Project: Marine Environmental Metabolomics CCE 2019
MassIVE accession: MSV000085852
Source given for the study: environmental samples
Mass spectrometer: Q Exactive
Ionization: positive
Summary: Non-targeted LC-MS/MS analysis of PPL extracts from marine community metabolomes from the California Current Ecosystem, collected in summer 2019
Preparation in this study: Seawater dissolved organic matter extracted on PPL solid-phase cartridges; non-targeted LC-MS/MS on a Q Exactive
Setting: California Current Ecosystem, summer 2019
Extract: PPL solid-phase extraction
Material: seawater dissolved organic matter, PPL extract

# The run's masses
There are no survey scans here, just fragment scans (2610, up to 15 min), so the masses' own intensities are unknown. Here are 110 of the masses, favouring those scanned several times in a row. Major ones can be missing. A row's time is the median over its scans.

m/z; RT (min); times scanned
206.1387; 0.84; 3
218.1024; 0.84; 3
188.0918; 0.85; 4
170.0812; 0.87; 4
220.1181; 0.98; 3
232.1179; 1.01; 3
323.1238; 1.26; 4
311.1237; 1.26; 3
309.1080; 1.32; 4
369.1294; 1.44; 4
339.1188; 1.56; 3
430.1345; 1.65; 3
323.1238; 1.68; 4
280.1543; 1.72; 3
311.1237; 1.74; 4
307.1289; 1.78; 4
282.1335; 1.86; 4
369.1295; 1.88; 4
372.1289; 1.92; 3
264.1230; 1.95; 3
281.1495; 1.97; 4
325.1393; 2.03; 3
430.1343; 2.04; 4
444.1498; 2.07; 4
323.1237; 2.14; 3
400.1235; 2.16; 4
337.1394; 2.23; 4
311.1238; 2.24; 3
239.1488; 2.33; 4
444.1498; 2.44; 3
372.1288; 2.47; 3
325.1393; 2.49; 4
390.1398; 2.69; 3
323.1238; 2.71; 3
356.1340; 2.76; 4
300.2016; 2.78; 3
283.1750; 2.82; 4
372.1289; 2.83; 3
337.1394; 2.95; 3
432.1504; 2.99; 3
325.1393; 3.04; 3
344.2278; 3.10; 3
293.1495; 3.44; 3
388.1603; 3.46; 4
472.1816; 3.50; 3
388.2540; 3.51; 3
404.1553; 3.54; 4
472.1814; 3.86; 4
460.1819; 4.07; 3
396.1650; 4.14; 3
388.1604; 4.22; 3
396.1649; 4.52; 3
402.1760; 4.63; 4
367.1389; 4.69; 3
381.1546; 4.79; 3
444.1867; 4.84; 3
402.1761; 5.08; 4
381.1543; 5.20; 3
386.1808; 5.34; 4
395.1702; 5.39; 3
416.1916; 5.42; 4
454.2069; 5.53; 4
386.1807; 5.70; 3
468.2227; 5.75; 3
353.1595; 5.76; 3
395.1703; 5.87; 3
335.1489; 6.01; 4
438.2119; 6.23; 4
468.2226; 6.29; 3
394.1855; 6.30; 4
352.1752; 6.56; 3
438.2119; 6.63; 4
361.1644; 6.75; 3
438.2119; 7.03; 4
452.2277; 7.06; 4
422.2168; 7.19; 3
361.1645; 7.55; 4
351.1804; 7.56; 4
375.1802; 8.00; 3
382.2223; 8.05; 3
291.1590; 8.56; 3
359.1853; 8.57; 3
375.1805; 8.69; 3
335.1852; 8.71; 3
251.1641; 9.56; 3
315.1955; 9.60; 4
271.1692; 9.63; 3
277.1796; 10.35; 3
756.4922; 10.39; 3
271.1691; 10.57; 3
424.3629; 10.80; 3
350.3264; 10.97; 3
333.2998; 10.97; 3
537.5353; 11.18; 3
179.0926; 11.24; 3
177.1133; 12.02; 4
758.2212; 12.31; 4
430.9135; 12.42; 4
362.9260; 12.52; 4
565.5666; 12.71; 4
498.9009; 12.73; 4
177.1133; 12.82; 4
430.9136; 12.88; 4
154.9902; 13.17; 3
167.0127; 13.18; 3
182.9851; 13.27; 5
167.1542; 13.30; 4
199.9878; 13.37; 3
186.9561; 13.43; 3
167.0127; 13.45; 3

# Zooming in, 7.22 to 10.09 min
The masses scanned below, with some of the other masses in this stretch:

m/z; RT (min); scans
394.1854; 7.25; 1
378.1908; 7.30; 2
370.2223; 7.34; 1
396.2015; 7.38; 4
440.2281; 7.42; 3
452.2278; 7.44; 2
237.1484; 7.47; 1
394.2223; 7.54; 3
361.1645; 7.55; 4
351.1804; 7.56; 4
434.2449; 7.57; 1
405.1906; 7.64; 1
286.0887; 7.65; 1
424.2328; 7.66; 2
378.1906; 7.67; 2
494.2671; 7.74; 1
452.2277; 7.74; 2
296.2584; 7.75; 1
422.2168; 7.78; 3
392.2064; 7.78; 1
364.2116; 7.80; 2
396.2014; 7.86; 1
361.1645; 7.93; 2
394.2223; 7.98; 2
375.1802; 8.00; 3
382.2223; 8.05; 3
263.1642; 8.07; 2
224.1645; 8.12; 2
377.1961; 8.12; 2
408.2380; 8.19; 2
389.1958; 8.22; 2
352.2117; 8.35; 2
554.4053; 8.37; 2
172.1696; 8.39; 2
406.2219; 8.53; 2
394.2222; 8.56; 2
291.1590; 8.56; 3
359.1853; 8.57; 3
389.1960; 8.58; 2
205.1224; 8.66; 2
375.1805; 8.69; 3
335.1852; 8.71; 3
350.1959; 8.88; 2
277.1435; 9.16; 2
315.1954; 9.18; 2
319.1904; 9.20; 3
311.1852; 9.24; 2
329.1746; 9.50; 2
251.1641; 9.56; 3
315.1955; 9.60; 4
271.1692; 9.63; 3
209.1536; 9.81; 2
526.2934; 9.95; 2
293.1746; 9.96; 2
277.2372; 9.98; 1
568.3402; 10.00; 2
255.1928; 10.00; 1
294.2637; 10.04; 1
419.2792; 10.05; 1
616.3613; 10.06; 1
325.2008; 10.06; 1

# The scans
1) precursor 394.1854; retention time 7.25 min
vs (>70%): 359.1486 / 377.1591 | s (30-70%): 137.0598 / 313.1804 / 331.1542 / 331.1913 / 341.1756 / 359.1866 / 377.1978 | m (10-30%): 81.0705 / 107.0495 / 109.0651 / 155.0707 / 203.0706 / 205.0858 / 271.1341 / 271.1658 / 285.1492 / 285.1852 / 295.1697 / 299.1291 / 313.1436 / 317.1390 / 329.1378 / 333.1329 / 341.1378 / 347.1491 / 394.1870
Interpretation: Likely formula C20H24O7 ([M+NH4]+, ion C20H28NO7+).

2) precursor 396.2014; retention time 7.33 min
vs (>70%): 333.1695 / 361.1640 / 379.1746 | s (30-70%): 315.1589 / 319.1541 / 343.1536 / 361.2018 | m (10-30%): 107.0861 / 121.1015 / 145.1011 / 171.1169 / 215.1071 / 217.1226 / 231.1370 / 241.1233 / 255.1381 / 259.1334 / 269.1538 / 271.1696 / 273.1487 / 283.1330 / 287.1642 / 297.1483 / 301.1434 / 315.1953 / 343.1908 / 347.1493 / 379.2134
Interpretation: Likely formula C20H26O7 ([M+NH4]+, ion C20H30NO7+).

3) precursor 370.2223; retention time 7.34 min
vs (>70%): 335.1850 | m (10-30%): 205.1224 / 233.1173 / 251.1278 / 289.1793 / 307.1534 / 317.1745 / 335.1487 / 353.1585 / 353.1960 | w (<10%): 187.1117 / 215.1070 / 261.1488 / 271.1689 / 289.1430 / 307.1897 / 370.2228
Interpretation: Likely formula C19H28O6 ([M+NH4]+, ion C19H32NO6+).

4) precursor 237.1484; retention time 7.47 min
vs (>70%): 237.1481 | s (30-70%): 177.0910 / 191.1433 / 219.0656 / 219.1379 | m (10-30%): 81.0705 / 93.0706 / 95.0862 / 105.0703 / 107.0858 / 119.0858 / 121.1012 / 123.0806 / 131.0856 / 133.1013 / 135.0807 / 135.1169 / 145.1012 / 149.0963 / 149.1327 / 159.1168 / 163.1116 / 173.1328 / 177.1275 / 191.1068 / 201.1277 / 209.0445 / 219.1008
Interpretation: Likely formula C14H20O3 ([M+H]+, ion C14H21O3+). (p = 0.82).
Peak formulas, by exact mass:
237.1481 = C14H21O3+ (precursor)
219.1379 = C14H19O2+ (H2O lost)
201.1277 = C14H17O+ (2 H2O lost)
191.1433 = C13H19O+ (CH2O2 lost)
191.1068 = C12H15O2+ (C2H6O lost)
177.1275 = C12H17O+ (C2H4O2 lost)
177.0910 = C11H13O2+ (C3H8O lost)
173.1328 = C13H17+ (CH2O2 + H2O lost)
163.1116 = C11H15O+ (C3H6O2 lost)
159.1168 = C12H15+ (C2H6O3 lost)
149.1327 = C11H17+ (C3H4O3 lost)
149.0963 = C10H13O+ (C4H8O2 lost)
135.1169 = C10H15+
135.0807 = C9H11O+
131.0856 = C10H11+
123.0806 = C8H11O+
121.1012 = C9H13+
119.0858 = C9H11+
107.0858 = C8H11+
105.0703 = C8H9+
95.0862 = C7H11+
93.0706 = C7H9+
81.0705 = C6H9+
Structure candidates for C14H20O3 [M+H]+, most likely first:
CC(=O)C=C(C)C12OOC(C=C1C)CC2(C)C: 0.09
foedanolide, CCCCC1C(=O)C(C)=C(C)C12CCC(=O)O2: 0.04
other: 0.87

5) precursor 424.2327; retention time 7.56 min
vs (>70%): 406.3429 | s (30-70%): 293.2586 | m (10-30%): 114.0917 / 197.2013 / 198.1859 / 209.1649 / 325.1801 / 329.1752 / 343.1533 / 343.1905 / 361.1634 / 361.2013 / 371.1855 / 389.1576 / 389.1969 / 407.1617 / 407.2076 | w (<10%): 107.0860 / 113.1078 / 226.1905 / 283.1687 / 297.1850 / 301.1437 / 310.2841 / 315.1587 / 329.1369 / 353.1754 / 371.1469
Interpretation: The ion is C22H34NO7+.

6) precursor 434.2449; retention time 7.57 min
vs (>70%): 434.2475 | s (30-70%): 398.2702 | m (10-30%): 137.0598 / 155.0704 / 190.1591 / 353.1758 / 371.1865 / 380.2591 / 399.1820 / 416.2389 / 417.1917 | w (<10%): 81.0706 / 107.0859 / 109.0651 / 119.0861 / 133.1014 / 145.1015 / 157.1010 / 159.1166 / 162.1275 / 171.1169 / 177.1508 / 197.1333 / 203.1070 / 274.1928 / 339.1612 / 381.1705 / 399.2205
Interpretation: Neutral losses: HCl to 398.2702. By mass alone: 171.1169 C13H15+, 155.0704 C8H11O3+, 119.0861 C9H11+, 109.0651 C7H9O+, 107.0859 C8H11+, 81.0706 C6H9+.

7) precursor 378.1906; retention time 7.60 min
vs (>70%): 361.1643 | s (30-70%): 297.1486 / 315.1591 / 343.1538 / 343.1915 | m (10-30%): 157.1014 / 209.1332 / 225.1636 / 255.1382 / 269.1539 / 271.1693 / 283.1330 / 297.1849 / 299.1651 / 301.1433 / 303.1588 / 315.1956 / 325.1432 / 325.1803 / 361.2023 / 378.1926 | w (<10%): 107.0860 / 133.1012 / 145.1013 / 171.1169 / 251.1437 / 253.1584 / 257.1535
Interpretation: Likely formula C20H24O6 ([M+NH4]+, ion C20H28NO6+).

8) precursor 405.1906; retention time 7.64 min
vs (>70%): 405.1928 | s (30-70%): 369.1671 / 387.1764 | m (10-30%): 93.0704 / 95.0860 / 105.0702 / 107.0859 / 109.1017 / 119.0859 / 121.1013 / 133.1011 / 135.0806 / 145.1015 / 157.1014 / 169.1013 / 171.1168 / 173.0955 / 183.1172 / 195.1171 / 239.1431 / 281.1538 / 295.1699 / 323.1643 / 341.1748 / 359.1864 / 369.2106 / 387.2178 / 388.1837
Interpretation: Likely formula C22H28O7 ([M+H]+, ion C22H29O7+). (p = 0.86).
Peak formulas, by exact mass:
405.1928 = C22H29O7+ (precursor)
359.1864 = C21H27O5+ (CH2O2 lost)
341.1748 = C21H25O4+ (CH2O2 + H2O lost)
323.1643 = C21H23O3+
295.1699 = C20H23O2+
281.1538 = C19H21O2+
239.1431 = C17H19O+
195.1171 = C15H15+
183.1172 = C14H15+
171.1168 = C13H15+
169.1013 = C13H13+
135.0806 = C9H11O+
121.1013 = C9H13+
119.0859 = C9H11+
109.1017 = C8H13+
107.0859 = C8H11+
105.0702 = C8H9+
95.0860 = C7H11+
93.0704 = C7H9+

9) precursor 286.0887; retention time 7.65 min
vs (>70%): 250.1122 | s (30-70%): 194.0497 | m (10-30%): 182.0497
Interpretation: Likely formula C11H16ClN5S ([M+H]+, ion C11H17ClN5S+). (p = 0.74).
Peak formulas, by exact mass:
250.1122 = C11H16N5S+ (HCl lost)
194.0497 = C7H8N5S+ (C4H9Cl lost)
182.0497 = C6H8N5S+

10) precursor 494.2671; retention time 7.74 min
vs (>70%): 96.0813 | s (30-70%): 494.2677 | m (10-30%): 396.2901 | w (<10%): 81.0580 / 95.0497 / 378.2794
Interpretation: Formula candidates: C26H41NO6P+ 0.17. By mass alone: 96.0813 C6H10N+, 95.0497 C6H7O+.

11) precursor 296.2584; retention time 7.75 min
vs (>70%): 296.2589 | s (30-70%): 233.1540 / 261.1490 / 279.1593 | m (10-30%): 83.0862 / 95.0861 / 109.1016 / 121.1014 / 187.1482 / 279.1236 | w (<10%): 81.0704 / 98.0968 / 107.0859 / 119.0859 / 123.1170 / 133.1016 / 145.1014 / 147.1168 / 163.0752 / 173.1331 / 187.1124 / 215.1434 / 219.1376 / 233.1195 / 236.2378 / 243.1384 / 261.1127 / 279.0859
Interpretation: Ion formula probably C18H34NO2+. A better scan would help confirm this.

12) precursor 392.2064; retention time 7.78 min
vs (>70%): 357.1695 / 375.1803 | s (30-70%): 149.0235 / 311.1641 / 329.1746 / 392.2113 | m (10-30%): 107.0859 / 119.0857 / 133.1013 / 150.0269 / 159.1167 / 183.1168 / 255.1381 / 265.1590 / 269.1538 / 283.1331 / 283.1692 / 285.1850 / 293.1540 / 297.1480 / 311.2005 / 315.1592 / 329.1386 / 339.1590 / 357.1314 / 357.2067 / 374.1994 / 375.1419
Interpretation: Likely formula C21H26O6 ([M+NH4]+, ion C21H30NO6+). (p = 0.90).
Peak formulas, by exact mass:
392.2113 = C21H30NO6+ (precursor)
375.1803 = C21H27O6+ (NH3 lost)
357.1695 = C21H25O5+ (H2O + NH3 lost)
339.1590 = C21H23O4+ (2 H2O + NH3 lost)
329.1386 = C19H21O5+
315.1592 = C19H23O4+ (C2H7NO2 lost)
311.1641 = C20H23O3+
293.1540 = C20H21O2+
285.1850 = C19H25O2+
283.1692 = C19H23O2+
283.1331 = C18H19O3+
269.1538 = C18H21O2+
265.1590 = C19H21O+
255.1381 = C17H19O2+
183.1168 = C14H15+
159.1167 = C12H15+
149.0235 = C8H5O3+
119.0857 = C9H11+
107.0859 = C8H11+

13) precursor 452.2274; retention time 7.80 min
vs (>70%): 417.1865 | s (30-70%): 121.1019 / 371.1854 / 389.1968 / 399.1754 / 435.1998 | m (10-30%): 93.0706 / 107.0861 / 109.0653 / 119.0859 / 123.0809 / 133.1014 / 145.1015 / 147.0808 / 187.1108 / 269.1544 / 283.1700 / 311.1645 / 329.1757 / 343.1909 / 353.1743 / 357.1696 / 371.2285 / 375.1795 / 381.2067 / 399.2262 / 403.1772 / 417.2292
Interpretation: The ion is C23H34NO8+. (p = 1.00).
Peak formulas, by exact mass:
403.1772 = C22H27O7+
399.2262 = C20H33NO7+•
389.1968 = C22H29O6+ (CH5NO2 lost)
371.1854 = C22H27O5+
357.1696 = C21H25O5+
343.1909 = C21H27O4+
329.1757 = C20H25O4+
311.1645 = C20H23O3+
283.1700 = C19H23O2+
269.1544 = C18H21O2+
147.0808 = C10H11O+
123.0809 = C8H11O+
121.1019 = C9H13+
119.0859 = C9H11+
109.0653 = C7H9O+
107.0861 = C8H11+
93.0706 = C7H9+

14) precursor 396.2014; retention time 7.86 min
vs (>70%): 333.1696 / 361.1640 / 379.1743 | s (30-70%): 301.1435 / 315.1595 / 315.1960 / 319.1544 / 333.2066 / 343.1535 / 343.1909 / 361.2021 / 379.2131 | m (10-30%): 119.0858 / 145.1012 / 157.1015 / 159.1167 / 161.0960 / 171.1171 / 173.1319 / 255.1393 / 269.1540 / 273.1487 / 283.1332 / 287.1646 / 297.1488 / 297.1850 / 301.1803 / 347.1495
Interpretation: Likely formula C20H26O7 ([M+NH4]+, ion C20H30NO7+). (p = 0.99).
Peak formulas, by exact mass:
347.1495 = C19H23O6+
333.1696 = C19H25O5+ (CH5NO2 lost)
319.1544 = C18H23O5+ (C2H7NO2 lost)
315.1595 = C19H23O4+
301.1803 = C19H25O3+ (CH5NO4 lost)
301.1435 = C18H21O4+
297.1488 = C19H21O3+
287.1646 = C18H23O3+
283.1332 = C18H19O3+
273.1487 = C17H21O3+
269.1540 = C18H21O2+
255.1393 = C17H19O2+
171.1171 = C13H15+
161.0960 = C11H13O+
159.1167 = C12H15+
119.0858 = C9H11+

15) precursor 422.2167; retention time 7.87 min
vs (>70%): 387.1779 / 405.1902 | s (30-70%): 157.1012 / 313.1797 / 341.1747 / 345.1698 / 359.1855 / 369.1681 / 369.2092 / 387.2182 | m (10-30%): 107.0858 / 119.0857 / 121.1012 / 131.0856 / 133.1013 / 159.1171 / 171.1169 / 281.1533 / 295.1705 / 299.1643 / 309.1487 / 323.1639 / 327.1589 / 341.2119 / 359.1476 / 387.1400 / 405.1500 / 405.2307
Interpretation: Likely formula C22H28O7 ([M+NH4]+, ion C22H32NO7+). (p = 0.94).
Peak formulas, by exact mass:
359.1855 = C21H27O5+ (CH5NO2 lost)
345.1698 = C20H25O5+ (C2H7NO2 lost)
341.1747 = C21H25O4+
313.1797 = C20H25O3+
309.1487 = C20H21O3+
299.1643 = C19H23O3+
295.1705 = C20H23O2+
171.1169 = C13H15+
159.1171 = C12H15+
131.0856 = C10H11+
121.1012 = C9H13+
119.0857 = C9H11+
107.0858 = C8H11+

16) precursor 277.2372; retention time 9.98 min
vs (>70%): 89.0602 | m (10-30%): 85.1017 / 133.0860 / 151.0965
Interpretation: Likely 2-[2-(2-nonoxyethoxy)ethoxy]ethanol, CCCCCCCCCOCCOCCOCCO (C15H32O4, [M+H]+). (p = 0.74). Likely class: Organooxygen compounds.
Peak formulas, by exact mass:
151.0965 = C6H15O4+ (piece *OCCOCCOCCO)
85.1017 = C6H13+ (piece *CCCCCC)
Structure candidates for C15H32O4 [M+H]+, most likely first:
2-[2-(2-nonoxyethoxy)ethoxy]ethanol, CCCCCCCCCOCCOCCOCCO: 0.74
2-[2-[2-(2-methyloctoxy)ethoxy]ethoxy]ethanol, CCCCCCC(C)COCCOCCOCCO: 0.03
other: 0.23

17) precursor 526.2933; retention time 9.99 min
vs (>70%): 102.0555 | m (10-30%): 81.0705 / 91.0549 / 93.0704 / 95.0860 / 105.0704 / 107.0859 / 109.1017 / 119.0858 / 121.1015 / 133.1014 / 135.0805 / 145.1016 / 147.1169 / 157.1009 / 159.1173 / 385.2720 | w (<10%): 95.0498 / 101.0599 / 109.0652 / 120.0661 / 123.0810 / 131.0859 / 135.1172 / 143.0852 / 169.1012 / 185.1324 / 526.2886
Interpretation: Probably LPE 22:6, C27H44NO7P, as [M+H]+. (p = 0.78).
Peak formulas, by exact mass:
526.2886 = C27H45NO7P+ (precursor)
185.1324 = C14H17+
169.1012 = C13H13+
159.1173 = C12H15+
147.1169 = C11H15+
143.0852 = C11H11+
135.1172 = C10H15+
135.0805 = C9H11O+
131.0859 = C10H11+
123.0810 = C8H11O+
121.1015 = C9H13+
120.0661 = C4H10NO3+
119.0858 = C9H11+
109.1017 = C8H13+
109.0652 = C7H9O+
107.0859 = C8H11+
105.0704 = C8H9+
102.0555 = C4H8NO2+
101.0599 = C5H9O2+
95.0860 = C7H11+
95.0498 = C6H7O+
93.0704 = C7H9+
91.0549 = C7H7+
81.0705 = C6H9+

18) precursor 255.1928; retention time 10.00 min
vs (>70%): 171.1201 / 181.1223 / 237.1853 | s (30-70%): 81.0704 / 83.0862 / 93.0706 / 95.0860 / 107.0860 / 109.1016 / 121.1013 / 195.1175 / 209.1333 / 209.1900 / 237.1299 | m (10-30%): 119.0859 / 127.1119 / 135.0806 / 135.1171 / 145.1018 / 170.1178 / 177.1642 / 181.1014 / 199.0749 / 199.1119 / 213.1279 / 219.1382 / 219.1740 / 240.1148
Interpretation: Ion formula probably C13H28NaO3+. This ion alone may not settle the call.

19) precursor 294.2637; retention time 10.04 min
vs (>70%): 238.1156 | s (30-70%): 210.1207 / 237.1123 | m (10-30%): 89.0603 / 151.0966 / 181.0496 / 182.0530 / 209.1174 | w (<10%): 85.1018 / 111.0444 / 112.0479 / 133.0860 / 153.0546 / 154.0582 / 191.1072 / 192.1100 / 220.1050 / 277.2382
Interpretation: Appears at about the same time as scan 16, and together they fit one molecule, C15H32O4, as [M+H]+ there and [M+NH4]+ here. The ion is then C15H36NO4+.

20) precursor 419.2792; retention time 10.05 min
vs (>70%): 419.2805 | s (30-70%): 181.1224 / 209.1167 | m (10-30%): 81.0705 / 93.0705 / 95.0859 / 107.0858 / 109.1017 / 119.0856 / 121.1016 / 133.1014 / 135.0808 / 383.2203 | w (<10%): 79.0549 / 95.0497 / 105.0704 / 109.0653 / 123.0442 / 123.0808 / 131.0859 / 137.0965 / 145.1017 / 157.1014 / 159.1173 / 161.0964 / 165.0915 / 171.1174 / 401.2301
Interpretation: The ion is C25H39O5+. (p = 1.00).
Peak formulas, by exact mass:
419.2805 = C25H39O5+ (precursor)
181.1224 = C11H17O2+
171.1174 = C13H15+
165.0915 = C10H13O2+
161.0964 = C11H13O+
159.1173 = C12H15+
137.0965 = C9H13O+
135.0808 = C9H11O+
131.0859 = C10H11+
123.0808 = C8H11O+
123.0442 = C7H7O2+
121.1016 = C9H13+
119.0856 = C9H11+
109.1017 = C8H13+
109.0653 = C7H9O+
107.0858 = C8H11+
105.0704 = C8H9+
95.0859 = C7H11+
95.0497 = C6H7O+
93.0705 = C7H9+
81.0705 = C6H9+
79.0549 = C6H7+

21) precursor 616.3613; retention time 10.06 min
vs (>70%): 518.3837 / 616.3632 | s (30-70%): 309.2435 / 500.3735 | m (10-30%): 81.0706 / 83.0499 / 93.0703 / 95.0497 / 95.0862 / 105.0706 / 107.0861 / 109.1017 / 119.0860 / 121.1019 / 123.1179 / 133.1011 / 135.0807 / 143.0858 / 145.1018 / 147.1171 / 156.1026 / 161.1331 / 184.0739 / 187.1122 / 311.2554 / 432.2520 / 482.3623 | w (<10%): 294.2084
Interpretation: Formula candidates: C31H55NO9P+ 0.79. Top candidate: [M+H]+ of C31H54NO9P. If C31H55NO9P+: fragment formulas: 432.2520 C21H39NO6P+, 309.2435 C19H33O3+, 187.1122 C13H15O+, 184.0739 C5H15NO4P+, 161.1331 C12H17+, 156.1026 C8H14NO2+, 147.1171 C11H15+, 143.0858 C11H11+, 135.0807 C9H11O+, 123.1179 C9H15+, 121.1019 C9H13+, 119.0860 C9H11+, 109.1017 C8H13+, 107.0861 C8H11+, 105.0706 C8H9+, 95.0862 C7H11+, 95.0497 C6H7O+, 93.0703 C7H9+, 83.0499 C5H7O+, 81.0706 C6H9+.

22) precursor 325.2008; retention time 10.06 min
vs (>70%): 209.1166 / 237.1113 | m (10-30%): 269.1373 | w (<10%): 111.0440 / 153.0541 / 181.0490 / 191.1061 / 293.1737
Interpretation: The ion is C18H29O5+. A better scan would help confirm this.

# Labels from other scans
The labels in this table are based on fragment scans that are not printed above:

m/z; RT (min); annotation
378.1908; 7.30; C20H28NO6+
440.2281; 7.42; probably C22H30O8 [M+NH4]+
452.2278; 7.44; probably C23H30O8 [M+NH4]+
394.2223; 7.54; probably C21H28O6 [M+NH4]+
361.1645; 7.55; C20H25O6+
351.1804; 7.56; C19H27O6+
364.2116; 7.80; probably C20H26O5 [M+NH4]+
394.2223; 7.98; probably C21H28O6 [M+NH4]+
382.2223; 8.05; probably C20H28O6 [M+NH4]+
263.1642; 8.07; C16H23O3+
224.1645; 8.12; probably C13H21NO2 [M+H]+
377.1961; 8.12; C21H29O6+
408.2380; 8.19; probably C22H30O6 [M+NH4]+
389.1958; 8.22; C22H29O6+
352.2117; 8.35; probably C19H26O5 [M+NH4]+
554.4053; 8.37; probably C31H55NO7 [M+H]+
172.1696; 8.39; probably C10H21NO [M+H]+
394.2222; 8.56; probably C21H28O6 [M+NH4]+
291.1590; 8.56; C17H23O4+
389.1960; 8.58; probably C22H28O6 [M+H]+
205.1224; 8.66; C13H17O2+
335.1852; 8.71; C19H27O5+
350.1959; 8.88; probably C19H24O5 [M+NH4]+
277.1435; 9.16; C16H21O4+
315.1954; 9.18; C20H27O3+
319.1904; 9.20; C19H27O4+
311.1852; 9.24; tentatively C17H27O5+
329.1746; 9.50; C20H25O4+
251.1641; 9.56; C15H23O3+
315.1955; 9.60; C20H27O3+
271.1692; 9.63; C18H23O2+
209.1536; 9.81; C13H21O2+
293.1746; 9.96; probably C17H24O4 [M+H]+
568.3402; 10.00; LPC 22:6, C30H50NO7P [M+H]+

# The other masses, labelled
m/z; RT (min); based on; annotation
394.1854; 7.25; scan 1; probably C20H24O7 [M+NH4]+
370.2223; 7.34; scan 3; probably C19H28O6 [M+NH4]+
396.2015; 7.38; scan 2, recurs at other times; probably C20H26O7 [M+NH4]+ (perhaps background, or a peak's tail)
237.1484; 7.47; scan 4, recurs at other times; probably C14H20O3 [M+H]+ (perhaps background, or a peak's tail)
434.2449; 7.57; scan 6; not assigned
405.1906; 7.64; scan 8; probably C22H28O7 [M+H]+
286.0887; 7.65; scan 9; probably C11H16ClN5S [M+H]+
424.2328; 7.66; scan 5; probably C22H34NO7+
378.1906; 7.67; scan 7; probably C20H24O6 [M+NH4]+
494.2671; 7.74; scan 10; not assigned
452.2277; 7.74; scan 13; C23H34NO8+
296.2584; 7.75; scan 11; tentatively C18H34NO2+
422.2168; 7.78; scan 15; probably C22H28O7 [M+NH4]+
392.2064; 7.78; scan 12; probably C21H26O6 [M+NH4]+
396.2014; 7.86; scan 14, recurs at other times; probably C20H26O7 [M+NH4]+ (perhaps background, or a peak's tail)
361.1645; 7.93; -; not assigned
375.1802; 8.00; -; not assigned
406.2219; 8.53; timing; probably [M+NH4]+ of the molecule that gives 389.1960 (C22H28O6)
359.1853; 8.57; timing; probably [M+H-H2O]+ of the molecule that gives 394.2222 (C21H28O6)
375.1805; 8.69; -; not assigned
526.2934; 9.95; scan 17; likely LPE 22:6, C27H44NO7P [M+H]+
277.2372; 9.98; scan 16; likely 2-[2-(2-nonoxyethoxy)ethoxy]ethanol, C15H32O4 [M+H]+, usually a lab contaminant
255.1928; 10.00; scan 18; tentatively C13H28NaO3+
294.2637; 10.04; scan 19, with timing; probably [M+NH4]+ of the molecule that gives 277.2372 (likely 2-[2-(2-nonoxyethoxy)ethoxy]ethanol), usually a lab contaminant
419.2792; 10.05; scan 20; C25H39O5+
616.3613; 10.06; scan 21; not assigned
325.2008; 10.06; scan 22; probably C18H29O5+

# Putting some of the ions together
- At 8.56 min, 2 masses probably come from one molecule, C21H28O6: 394.2222 [M+NH4]+ and 359.1853 [M+H-H2O]+.
- At 8.58 min, 2 masses probably come from one molecule, C22H28O6: 389.1960 [M+H]+ and 406.2219 [M+NH4]+.
- At 9.98 min, 2 masses probably come from one molecule, likely 2-[2-(2-nonoxyethoxy)ethoxy]ethanol (C15H32O4), usually a lab contaminant: 277.2372 [M+H]+ and 294.2637 [M+NH4]+.